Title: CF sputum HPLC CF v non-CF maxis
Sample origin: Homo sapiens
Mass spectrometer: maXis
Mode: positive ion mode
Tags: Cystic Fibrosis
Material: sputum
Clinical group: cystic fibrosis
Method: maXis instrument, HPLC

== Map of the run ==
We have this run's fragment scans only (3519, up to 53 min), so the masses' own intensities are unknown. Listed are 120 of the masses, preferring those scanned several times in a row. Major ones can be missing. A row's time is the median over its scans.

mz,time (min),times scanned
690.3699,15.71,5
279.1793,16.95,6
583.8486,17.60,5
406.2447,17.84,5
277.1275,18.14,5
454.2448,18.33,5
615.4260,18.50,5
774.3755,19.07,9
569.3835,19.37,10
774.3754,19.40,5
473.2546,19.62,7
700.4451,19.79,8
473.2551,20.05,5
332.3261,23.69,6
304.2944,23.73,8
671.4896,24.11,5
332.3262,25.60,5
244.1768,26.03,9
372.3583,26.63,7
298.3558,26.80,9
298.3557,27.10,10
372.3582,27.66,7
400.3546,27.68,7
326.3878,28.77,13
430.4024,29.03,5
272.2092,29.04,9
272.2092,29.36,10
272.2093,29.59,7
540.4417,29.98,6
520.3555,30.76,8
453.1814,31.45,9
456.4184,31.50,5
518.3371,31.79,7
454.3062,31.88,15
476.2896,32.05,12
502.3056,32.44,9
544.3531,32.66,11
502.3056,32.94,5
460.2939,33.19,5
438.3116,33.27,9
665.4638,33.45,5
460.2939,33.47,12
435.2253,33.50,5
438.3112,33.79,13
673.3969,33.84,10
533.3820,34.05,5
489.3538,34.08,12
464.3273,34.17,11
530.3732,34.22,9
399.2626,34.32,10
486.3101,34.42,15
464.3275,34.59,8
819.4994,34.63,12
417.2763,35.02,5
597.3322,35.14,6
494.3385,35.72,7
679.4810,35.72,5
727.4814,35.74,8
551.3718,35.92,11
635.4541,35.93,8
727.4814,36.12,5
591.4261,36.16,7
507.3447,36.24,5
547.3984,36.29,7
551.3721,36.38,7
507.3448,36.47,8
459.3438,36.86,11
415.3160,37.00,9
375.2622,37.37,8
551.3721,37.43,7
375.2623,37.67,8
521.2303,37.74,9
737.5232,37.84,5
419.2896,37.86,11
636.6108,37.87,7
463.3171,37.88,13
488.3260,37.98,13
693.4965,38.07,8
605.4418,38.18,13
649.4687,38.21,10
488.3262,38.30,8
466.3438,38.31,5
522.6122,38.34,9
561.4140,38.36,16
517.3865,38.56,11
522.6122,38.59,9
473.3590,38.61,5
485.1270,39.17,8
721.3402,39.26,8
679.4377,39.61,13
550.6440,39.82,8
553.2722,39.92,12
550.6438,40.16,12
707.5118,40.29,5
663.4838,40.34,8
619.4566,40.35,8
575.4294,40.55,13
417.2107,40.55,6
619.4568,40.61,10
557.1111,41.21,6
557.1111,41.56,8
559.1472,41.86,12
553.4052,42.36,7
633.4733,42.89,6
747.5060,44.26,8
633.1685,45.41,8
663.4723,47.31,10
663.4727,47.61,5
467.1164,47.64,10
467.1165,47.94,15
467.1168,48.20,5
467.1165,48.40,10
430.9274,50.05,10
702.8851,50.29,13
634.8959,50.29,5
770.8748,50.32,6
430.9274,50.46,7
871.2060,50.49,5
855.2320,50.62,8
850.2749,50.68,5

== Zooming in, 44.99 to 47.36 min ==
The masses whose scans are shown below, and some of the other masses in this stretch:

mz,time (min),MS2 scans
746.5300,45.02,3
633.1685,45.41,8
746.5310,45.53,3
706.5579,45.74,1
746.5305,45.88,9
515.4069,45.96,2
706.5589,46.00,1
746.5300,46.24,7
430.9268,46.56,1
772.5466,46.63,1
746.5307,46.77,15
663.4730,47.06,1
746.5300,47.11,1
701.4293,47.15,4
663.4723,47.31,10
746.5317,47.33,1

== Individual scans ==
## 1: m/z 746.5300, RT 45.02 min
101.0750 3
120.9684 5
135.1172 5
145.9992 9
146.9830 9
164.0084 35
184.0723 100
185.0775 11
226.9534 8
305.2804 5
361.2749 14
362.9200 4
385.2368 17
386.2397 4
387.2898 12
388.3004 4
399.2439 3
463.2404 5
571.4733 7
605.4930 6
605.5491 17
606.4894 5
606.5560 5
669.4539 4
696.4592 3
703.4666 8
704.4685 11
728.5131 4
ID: A weak lead: PC 32:2;O, C40H76NO9P, [M+H]+. Confidence 0.58.
Peaks:
  120.9684 C2H2O4P+
  135.1172 C10H15+
  145.9992 C4H5NO3P+
  146.9830 C4H4O4P+
  164.0084 C4H7NO4P+
  184.0723 C5H15NO4P+
  305.2804 C21H37O+
  387.2898 C25H39O3+
  463.2404 C22H40O8P+
  571.4733 C37H63O4+
  605.5491 C39H73O4+
  669.4539 C37H66O8P+

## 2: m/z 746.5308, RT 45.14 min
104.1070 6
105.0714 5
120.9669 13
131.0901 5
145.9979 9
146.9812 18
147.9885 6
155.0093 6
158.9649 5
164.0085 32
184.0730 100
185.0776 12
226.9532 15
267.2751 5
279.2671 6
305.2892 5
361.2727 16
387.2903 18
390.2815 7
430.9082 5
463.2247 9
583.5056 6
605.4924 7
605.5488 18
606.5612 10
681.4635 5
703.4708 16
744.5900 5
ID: A weak lead: PC 32:2;O, C40H76NO9P, [M+H]+. Confidence 0.58.
Peaks:
  104.1070 C5H14NO+
  105.0714 C8H9+
  120.9669 C2H2O4P+
  145.9979 C4H5NO3P+
  147.9885 C3H2NO6+
  155.0093 C3H8O5P+
  164.0085 C4H7NO4P+
  279.2671 C19H35O+
  361.2727 C23H37O3+
  387.2903 C25H39O3+
  583.5056 C39H67O3+
  605.5488 C39H73O4+

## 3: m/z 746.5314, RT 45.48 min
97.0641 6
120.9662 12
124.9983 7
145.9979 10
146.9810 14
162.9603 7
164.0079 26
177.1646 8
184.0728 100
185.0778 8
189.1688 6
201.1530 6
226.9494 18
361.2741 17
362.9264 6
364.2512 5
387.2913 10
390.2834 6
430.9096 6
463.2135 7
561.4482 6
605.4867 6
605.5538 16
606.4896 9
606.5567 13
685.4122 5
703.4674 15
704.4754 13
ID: A weak lead: PC 32:2;O, C40H76NO9P, [M+H]+. Confidence 0.58.
Peaks:
  97.0641 C6H9O+
  120.9662 C2H2O4P+
  124.9983 C2H6O4P+
  145.9979 C4H5NO3P+
  177.1646 C13H21+
  361.2741 C23H37O3+
  390.2834 C20H40NO6+
  561.4482 C35H61O5+
  605.4867 C34H70O6P+
  605.5538 C39H73O4+
  704.4754 C37H71NO9P+

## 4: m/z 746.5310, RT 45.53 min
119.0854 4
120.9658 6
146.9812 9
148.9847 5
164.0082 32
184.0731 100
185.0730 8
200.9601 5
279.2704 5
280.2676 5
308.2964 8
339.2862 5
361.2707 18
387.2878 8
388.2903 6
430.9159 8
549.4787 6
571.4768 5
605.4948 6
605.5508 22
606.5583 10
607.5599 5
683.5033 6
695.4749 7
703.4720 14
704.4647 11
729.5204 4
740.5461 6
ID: A weak lead: PC 32:2;O, C40H76NO9P, [M+H]+. Confidence 0.58.
Peaks:
  119.0854 C9H11+
  279.2704 C19H35O+
  308.2964 C20H38NO+
  339.2862 C21H39O3+
  361.2707 C23H37O3+
  387.2878 C25H39O3+
  605.5508 C39H73O4+

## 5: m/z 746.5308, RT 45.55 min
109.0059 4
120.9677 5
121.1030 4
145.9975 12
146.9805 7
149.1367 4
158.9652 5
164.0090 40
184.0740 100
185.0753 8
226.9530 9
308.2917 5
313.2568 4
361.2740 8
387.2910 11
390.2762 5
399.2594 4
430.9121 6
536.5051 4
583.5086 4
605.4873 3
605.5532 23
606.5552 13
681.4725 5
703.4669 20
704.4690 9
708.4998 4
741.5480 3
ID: A weak lead: PC 32:2;O, C40H76NO9P, [M+H]+. Confidence 0.58.
Peaks:
  120.9677 C2H2O4P+
  164.0090 C4H7NO4P+
  308.2917 C20H38NO+
  361.2740 C23H37O3+
  605.5532 C39H73O4+

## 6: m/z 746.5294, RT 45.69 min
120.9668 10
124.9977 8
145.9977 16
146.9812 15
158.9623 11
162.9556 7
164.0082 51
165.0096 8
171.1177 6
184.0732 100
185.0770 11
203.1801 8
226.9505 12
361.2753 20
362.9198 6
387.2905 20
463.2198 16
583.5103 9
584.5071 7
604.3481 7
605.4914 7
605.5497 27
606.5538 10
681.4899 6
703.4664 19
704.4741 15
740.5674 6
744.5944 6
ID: A weak lead: PC 32:2;O, C40H76NO9P, [M+H]+. Confidence 0.58.
Peaks:
  120.9668 C2H2O4P+
  124.9977 C2H6O4P+
  164.0082 C4H7NO4P+
  171.1177 C13H15+
  203.1801 C15H23+
  387.2905 C25H39O3+
  583.5103 C39H67O3+
  605.5497 C39H73O4+

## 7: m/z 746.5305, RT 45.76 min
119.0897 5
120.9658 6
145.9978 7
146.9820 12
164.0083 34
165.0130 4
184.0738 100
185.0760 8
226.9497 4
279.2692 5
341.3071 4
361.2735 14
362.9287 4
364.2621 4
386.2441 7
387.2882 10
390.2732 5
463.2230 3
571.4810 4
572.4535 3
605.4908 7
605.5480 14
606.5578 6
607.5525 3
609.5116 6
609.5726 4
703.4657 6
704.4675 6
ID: A weak lead: PC 32:2;O, C40H76NO9P, [M+H]+. Confidence 0.58.
Peaks:
  145.9978 C4H5NO3P+
  146.9820 C4H4O4P+
  164.0083 C4H7NO4P+
  279.2692 C19H35O+
  361.2735 C23H37O3+
  387.2882 C25H39O3+
  571.4810 C34H68O4P+
  605.5480 C39H73O4+
  609.5116 C37H69O6+
  609.5726 C39H77O4+

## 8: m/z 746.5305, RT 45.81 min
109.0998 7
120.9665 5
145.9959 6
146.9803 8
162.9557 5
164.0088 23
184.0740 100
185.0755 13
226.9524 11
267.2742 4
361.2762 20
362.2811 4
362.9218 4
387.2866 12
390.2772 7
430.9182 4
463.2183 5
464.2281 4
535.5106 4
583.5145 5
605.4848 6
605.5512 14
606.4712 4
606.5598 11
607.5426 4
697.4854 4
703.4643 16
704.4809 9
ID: A weak lead: PC 32:2;O, C40H76NO9P, [M+H]+. Confidence 0.58.
Peaks:
  109.0998 C8H13+
  120.9665 C2H2O4P+
  164.0088 C4H7NO4P+
  387.2866 C25H39O3+
  535.5106 C35H67O3+
  605.4848 C34H70O6P+
  605.5512 C39H73O4+
  606.4712 C36H64NO6+
  697.4854 C39H70O8P+
  704.4809 C37H71NO9P+

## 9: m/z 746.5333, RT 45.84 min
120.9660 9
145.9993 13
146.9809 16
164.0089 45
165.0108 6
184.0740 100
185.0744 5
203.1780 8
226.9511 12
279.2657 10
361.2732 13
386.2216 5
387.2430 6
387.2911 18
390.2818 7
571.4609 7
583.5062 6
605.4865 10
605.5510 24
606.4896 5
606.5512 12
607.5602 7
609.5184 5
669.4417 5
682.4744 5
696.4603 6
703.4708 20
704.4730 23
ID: A weak lead: PC 32:2;O, C40H76NO9P, [M+H]+. Confidence 0.58.
Peaks:
  145.9993 C4H5NO3P+
  164.0089 C4H7NO4P+
  203.1780 C15H23+
  279.2657 C19H35O+
  361.2732 C23H37O3+
  583.5062 C39H67O3+
  605.4865 C34H70O6P+
  605.5510 C39H73O4+
  609.5184 C34H74O6P+
  669.4417 C37H66O8P+
  682.4744 C38H69NO7P+

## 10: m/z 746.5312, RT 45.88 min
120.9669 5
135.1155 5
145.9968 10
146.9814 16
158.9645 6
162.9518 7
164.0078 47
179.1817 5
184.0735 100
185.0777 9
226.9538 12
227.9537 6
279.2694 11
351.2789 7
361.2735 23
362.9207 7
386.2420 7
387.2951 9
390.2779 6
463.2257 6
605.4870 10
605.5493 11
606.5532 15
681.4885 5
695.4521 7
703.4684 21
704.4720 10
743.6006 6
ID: A weak lead: PC 32:2;O, C40H76NO9P, [M+H]+. Confidence 0.58.
Peaks:
  120.9669 C2H2O4P+
  135.1155 C10H15+
  227.9537 C3H3NO9P+
  279.2694 C19H35O+
  361.2735 C23H37O3+
  605.4870 C34H70O6P+
  605.5493 C39H73O4+

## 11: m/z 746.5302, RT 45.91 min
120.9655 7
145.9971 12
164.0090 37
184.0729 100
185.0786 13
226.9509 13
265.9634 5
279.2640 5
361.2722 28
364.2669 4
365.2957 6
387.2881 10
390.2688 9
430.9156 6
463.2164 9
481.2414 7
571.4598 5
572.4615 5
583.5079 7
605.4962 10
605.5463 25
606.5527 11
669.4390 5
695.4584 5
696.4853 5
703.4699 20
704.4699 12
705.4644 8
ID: A weak lead: PC 32:2;O, C40H76NO9P, [M+H]+. Confidence 0.58.
Peaks:
  164.0090 C4H7NO4P+
  279.2640 C19H35O+
  361.2722 C23H37O3+
  364.2669 C18H38NO6+
  387.2881 C25H39O3+
  583.5079 C39H67O3+
  669.4390 C37H66O8P+

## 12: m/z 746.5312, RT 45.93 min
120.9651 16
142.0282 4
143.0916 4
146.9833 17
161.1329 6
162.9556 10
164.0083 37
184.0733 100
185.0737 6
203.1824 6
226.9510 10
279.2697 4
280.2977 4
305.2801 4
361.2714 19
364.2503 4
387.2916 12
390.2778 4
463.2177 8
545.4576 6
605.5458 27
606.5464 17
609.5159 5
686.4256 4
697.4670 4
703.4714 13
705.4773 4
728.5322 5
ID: A weak lead: PC 32:2;O, C40H76NO9P, [M+H]+. Confidence 0.58.
Peaks:
  146.9833 C4H4O4P+
  161.1329 C12H17+
  164.0083 C4H7NO4P+
  279.2697 C19H35O+
  280.2977 C19H38N+
  305.2801 C21H37O+
  361.2714 C23H37O3+
  545.4576 C35H61O4+
  606.5464 C38H72NO4+
  609.5159 C34H74O6P+

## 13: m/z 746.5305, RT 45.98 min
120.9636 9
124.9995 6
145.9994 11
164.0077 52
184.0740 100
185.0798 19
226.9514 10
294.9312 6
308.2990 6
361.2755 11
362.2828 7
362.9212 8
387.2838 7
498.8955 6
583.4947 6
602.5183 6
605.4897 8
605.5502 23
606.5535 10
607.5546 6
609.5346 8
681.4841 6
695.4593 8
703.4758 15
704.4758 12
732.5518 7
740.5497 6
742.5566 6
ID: A weak lead: PC 32:2;O, C40H76NO9P, [M+H]+. Confidence 0.58.
Peaks:
  124.9995 C2H6O4P+
  145.9994 C4H5NO3P+
  605.5502 C39H73O4+
  609.5346 C38H74O3P+
  704.4758 C37H71NO9P+

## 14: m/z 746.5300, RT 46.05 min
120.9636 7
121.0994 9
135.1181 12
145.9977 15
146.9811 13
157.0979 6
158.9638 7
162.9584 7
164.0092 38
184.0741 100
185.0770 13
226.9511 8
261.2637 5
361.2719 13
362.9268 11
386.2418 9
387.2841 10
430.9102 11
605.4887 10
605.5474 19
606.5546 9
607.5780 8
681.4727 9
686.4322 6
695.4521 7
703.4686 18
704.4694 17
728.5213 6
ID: A weak lead: PC 32:2;O, C40H76NO9P, [M+H]+. Confidence 0.58.
Peaks:
  121.0994 C9H13+
  135.1181 C10H15+
  164.0092 C4H7NO4P+
  361.2719 C23H37O3+
  386.2418 C20H37NO4P+
  605.4887 C34H70O6P+
  605.5474 C39H73O4+
  728.5213 C40H75NO8P+

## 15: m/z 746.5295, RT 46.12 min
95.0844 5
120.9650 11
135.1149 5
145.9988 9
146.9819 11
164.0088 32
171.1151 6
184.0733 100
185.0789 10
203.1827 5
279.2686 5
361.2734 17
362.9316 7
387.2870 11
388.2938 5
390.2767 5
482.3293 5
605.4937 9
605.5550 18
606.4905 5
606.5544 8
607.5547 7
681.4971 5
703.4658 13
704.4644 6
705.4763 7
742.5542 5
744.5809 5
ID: A weak lead: PC 32:2;O, C40H76NO9P, [M+H]+. Confidence 0.58.
Peaks:
  95.0844 C7H11+
  135.1149 C10H15+
  145.9988 C4H5NO3P+
  146.9819 C4H4O4P+
  164.0088 C4H7NO4P+
  171.1151 C13H15+
  279.2686 C19H35O+
  361.2734 C23H37O3+
  387.2870 C25H39O3+
  388.2938 C21H43NO3P+
  605.5550 C39H73O4+

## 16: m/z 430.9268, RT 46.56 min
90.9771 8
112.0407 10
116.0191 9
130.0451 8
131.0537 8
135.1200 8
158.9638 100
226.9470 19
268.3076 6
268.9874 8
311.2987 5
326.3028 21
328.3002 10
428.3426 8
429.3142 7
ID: Likely inorganic or metal-containing ion. Confidence 0.80.

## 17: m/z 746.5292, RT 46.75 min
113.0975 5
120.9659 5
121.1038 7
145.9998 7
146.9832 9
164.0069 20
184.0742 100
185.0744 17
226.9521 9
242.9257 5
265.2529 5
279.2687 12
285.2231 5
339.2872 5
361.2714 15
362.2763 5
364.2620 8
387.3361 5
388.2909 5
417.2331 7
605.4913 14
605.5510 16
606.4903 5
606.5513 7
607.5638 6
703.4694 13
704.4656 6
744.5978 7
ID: A weak lead: PC 32:2;O, C40H76NO9P, [M+H]+. Confidence 0.58.
Peaks:
  113.0975 C7H13O+
  145.9998 C4H5NO3P+
  146.9832 C4H4O4P+
  265.2529 C18H33O+
  279.2687 C19H35O+
  285.2231 C20H29O+
  339.2872 C21H39O3+
  361.2714 C23H37O3+
  605.5510 C39H73O4+
  607.5638 C39H75O4+

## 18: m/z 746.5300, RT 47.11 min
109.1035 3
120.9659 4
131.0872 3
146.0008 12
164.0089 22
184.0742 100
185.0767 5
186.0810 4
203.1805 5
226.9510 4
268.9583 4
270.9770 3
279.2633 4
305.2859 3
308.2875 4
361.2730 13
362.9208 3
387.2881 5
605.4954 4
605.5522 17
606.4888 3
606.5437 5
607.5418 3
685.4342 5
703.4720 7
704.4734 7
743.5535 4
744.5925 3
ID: A weak lead: PC 32:2;O, C40H76NO9P, [M+H]+. Confidence 0.58.
Peaks:
  146.0008 C4H5NO3P+
  164.0089 C4H7NO4P+
  203.1805 C15H23+
  361.2730 C23H37O3+
  387.2881 C25H39O3+
  605.5522 C39H73O4+
  606.5437 C38H72NO4+

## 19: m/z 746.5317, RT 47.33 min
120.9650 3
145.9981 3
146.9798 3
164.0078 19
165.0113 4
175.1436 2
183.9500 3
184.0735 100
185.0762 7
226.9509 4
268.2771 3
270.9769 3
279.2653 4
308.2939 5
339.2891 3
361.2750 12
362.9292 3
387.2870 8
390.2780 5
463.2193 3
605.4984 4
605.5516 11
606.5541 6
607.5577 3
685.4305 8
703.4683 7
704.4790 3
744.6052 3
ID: A weak lead: PC 32:2;O, C40H76NO9P, [M+H]+. Confidence 0.58.
Peaks:
  308.2939 C20H38NO+
  387.2870 C25H39O3+
  605.5516 C39H73O4+

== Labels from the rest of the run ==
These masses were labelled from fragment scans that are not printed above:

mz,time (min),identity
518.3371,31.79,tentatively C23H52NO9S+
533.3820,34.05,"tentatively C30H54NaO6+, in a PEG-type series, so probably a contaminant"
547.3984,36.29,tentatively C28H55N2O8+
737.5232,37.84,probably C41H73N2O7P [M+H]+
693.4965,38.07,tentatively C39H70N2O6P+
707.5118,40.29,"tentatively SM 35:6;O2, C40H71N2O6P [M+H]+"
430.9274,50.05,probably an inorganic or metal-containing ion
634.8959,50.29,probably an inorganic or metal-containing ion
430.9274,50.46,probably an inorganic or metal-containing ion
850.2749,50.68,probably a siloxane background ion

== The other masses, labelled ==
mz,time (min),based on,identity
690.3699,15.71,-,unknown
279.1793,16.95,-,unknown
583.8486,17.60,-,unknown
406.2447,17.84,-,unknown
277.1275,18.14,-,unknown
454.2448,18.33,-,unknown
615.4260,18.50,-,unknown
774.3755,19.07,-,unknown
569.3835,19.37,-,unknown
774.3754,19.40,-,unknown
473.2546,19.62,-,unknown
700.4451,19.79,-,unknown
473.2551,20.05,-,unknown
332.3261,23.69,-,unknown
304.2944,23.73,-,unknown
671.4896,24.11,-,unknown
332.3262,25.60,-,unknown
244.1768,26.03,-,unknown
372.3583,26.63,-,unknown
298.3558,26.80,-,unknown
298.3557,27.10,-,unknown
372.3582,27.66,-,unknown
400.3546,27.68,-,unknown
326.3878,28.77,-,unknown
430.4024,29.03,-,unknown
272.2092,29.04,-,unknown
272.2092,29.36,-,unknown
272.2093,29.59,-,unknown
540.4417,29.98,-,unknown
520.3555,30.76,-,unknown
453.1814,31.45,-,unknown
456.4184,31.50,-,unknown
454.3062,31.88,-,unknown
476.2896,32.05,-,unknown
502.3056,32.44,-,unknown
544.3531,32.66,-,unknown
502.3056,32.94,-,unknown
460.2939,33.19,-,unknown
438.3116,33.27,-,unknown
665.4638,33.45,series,"likely a PEG-type polymer or detergent, one of a series with steps of C2H4O"
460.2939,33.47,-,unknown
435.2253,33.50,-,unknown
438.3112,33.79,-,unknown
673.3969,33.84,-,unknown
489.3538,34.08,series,"likely a PEG-type polymer or detergent, one of a series with steps of C2H4O"
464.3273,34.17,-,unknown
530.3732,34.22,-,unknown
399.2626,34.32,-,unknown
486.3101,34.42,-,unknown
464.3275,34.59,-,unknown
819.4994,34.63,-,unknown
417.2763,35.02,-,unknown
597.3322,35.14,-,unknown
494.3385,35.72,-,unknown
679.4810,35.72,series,"likely a PEG-type polymer or detergent, one of a series with steps of C2H4O"
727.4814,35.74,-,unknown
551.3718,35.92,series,"likely a PEG-type polymer or detergent, one of a series with steps of C2H4O"
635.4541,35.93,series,"likely a PEG-type polymer or detergent, one of a series with steps of C2H4O"
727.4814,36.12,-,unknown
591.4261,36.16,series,"likely a PEG-type polymer or detergent, one of a series with steps of C2H4O"
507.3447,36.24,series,"likely a PEG-type polymer or detergent, one of a series with steps of C2H4O"
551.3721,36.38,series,"likely a PEG-type polymer or detergent, one of a series with steps of C2H4O"
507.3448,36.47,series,"likely a PEG-type polymer or detergent, one of a series with steps of C2H4O"
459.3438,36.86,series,"likely a PEG-type polymer or detergent, one of a series with steps of C2H4O"
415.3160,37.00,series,"likely a PEG-type polymer or detergent, one of a series with steps of C2H4O"
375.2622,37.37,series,"likely a PEG-type polymer or detergent, one of a series with steps of C2H4O"
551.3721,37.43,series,"likely a PEG-type polymer or detergent, one of a series with steps of C2H4O"
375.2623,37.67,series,"likely a PEG-type polymer or detergent, one of a series with steps of C2H4O"
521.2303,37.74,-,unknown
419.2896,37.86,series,"likely a PEG-type polymer or detergent, one of a series with steps of C2H4O"
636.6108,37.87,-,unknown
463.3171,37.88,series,"likely a PEG-type polymer or detergent, one of a series with steps of C2H4O"
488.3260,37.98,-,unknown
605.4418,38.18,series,"likely a PEG-type polymer or detergent, one of a series with steps of C2H4O"
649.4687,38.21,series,"likely a PEG-type polymer or detergent, one of a series with steps of C2H4O"
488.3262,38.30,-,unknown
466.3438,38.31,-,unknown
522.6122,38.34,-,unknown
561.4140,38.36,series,"likely a PEG-type polymer or detergent, one of a series with steps of C2H4O"
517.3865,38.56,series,"likely a PEG-type polymer or detergent, one of a series with steps of C2H4O"
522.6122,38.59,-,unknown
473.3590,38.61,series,"likely a PEG-type polymer or detergent, one of a series with steps of C2H4O"
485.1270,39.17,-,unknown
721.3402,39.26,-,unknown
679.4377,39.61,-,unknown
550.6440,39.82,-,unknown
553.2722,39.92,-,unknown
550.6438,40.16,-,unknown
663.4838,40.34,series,"likely a PEG-type polymer or detergent, one of a series with steps of C2H4O"
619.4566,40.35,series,"likely a PEG-type polymer or detergent, one of a series with steps of C2H4O"
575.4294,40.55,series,"likely a PEG-type polymer or detergent, one of a series with steps of C2H4O"
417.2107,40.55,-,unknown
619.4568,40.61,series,"likely a PEG-type polymer or detergent, one of a series with steps of C2H4O"
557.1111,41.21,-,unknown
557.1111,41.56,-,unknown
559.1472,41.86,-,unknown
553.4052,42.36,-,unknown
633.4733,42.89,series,"likely a PEG-type polymer or detergent, one of a series with steps of C2H4O"
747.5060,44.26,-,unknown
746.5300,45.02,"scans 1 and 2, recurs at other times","tentatively PC 32:2;O, C40H76NO9P [M+H]+ (perhaps background, or a peak's tail)"
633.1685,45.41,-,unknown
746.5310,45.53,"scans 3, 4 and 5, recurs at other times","tentatively PC 32:2;O, C40H76NO9P [M+H]+ (perhaps background, or a peak's tail)"
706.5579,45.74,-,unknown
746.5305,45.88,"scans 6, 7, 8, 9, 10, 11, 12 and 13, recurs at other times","tentatively PC 32:2;O, C40H76NO9P [M+H]+ (perhaps background, or a peak's tail)"
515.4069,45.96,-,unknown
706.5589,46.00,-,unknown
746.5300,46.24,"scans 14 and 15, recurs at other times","tentatively PC 32:2;O, C40H76NO9P [M+H]+ (perhaps background, or a peak's tail)"
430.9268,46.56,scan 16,probably an inorganic or metal-containing ion
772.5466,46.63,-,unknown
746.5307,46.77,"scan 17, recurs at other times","tentatively PC 32:2;O, C40H76NO9P [M+H]+ (perhaps background, or a peak's tail)"
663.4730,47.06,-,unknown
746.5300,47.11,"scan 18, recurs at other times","tentatively PC 32:2;O, C40H76NO9P [M+H]+ (perhaps background, or a peak's tail)"
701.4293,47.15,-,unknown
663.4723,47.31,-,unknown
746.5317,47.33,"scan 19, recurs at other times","tentatively PC 32:2;O, C40H76NO9P [M+H]+ (perhaps background, or a peak's tail)"
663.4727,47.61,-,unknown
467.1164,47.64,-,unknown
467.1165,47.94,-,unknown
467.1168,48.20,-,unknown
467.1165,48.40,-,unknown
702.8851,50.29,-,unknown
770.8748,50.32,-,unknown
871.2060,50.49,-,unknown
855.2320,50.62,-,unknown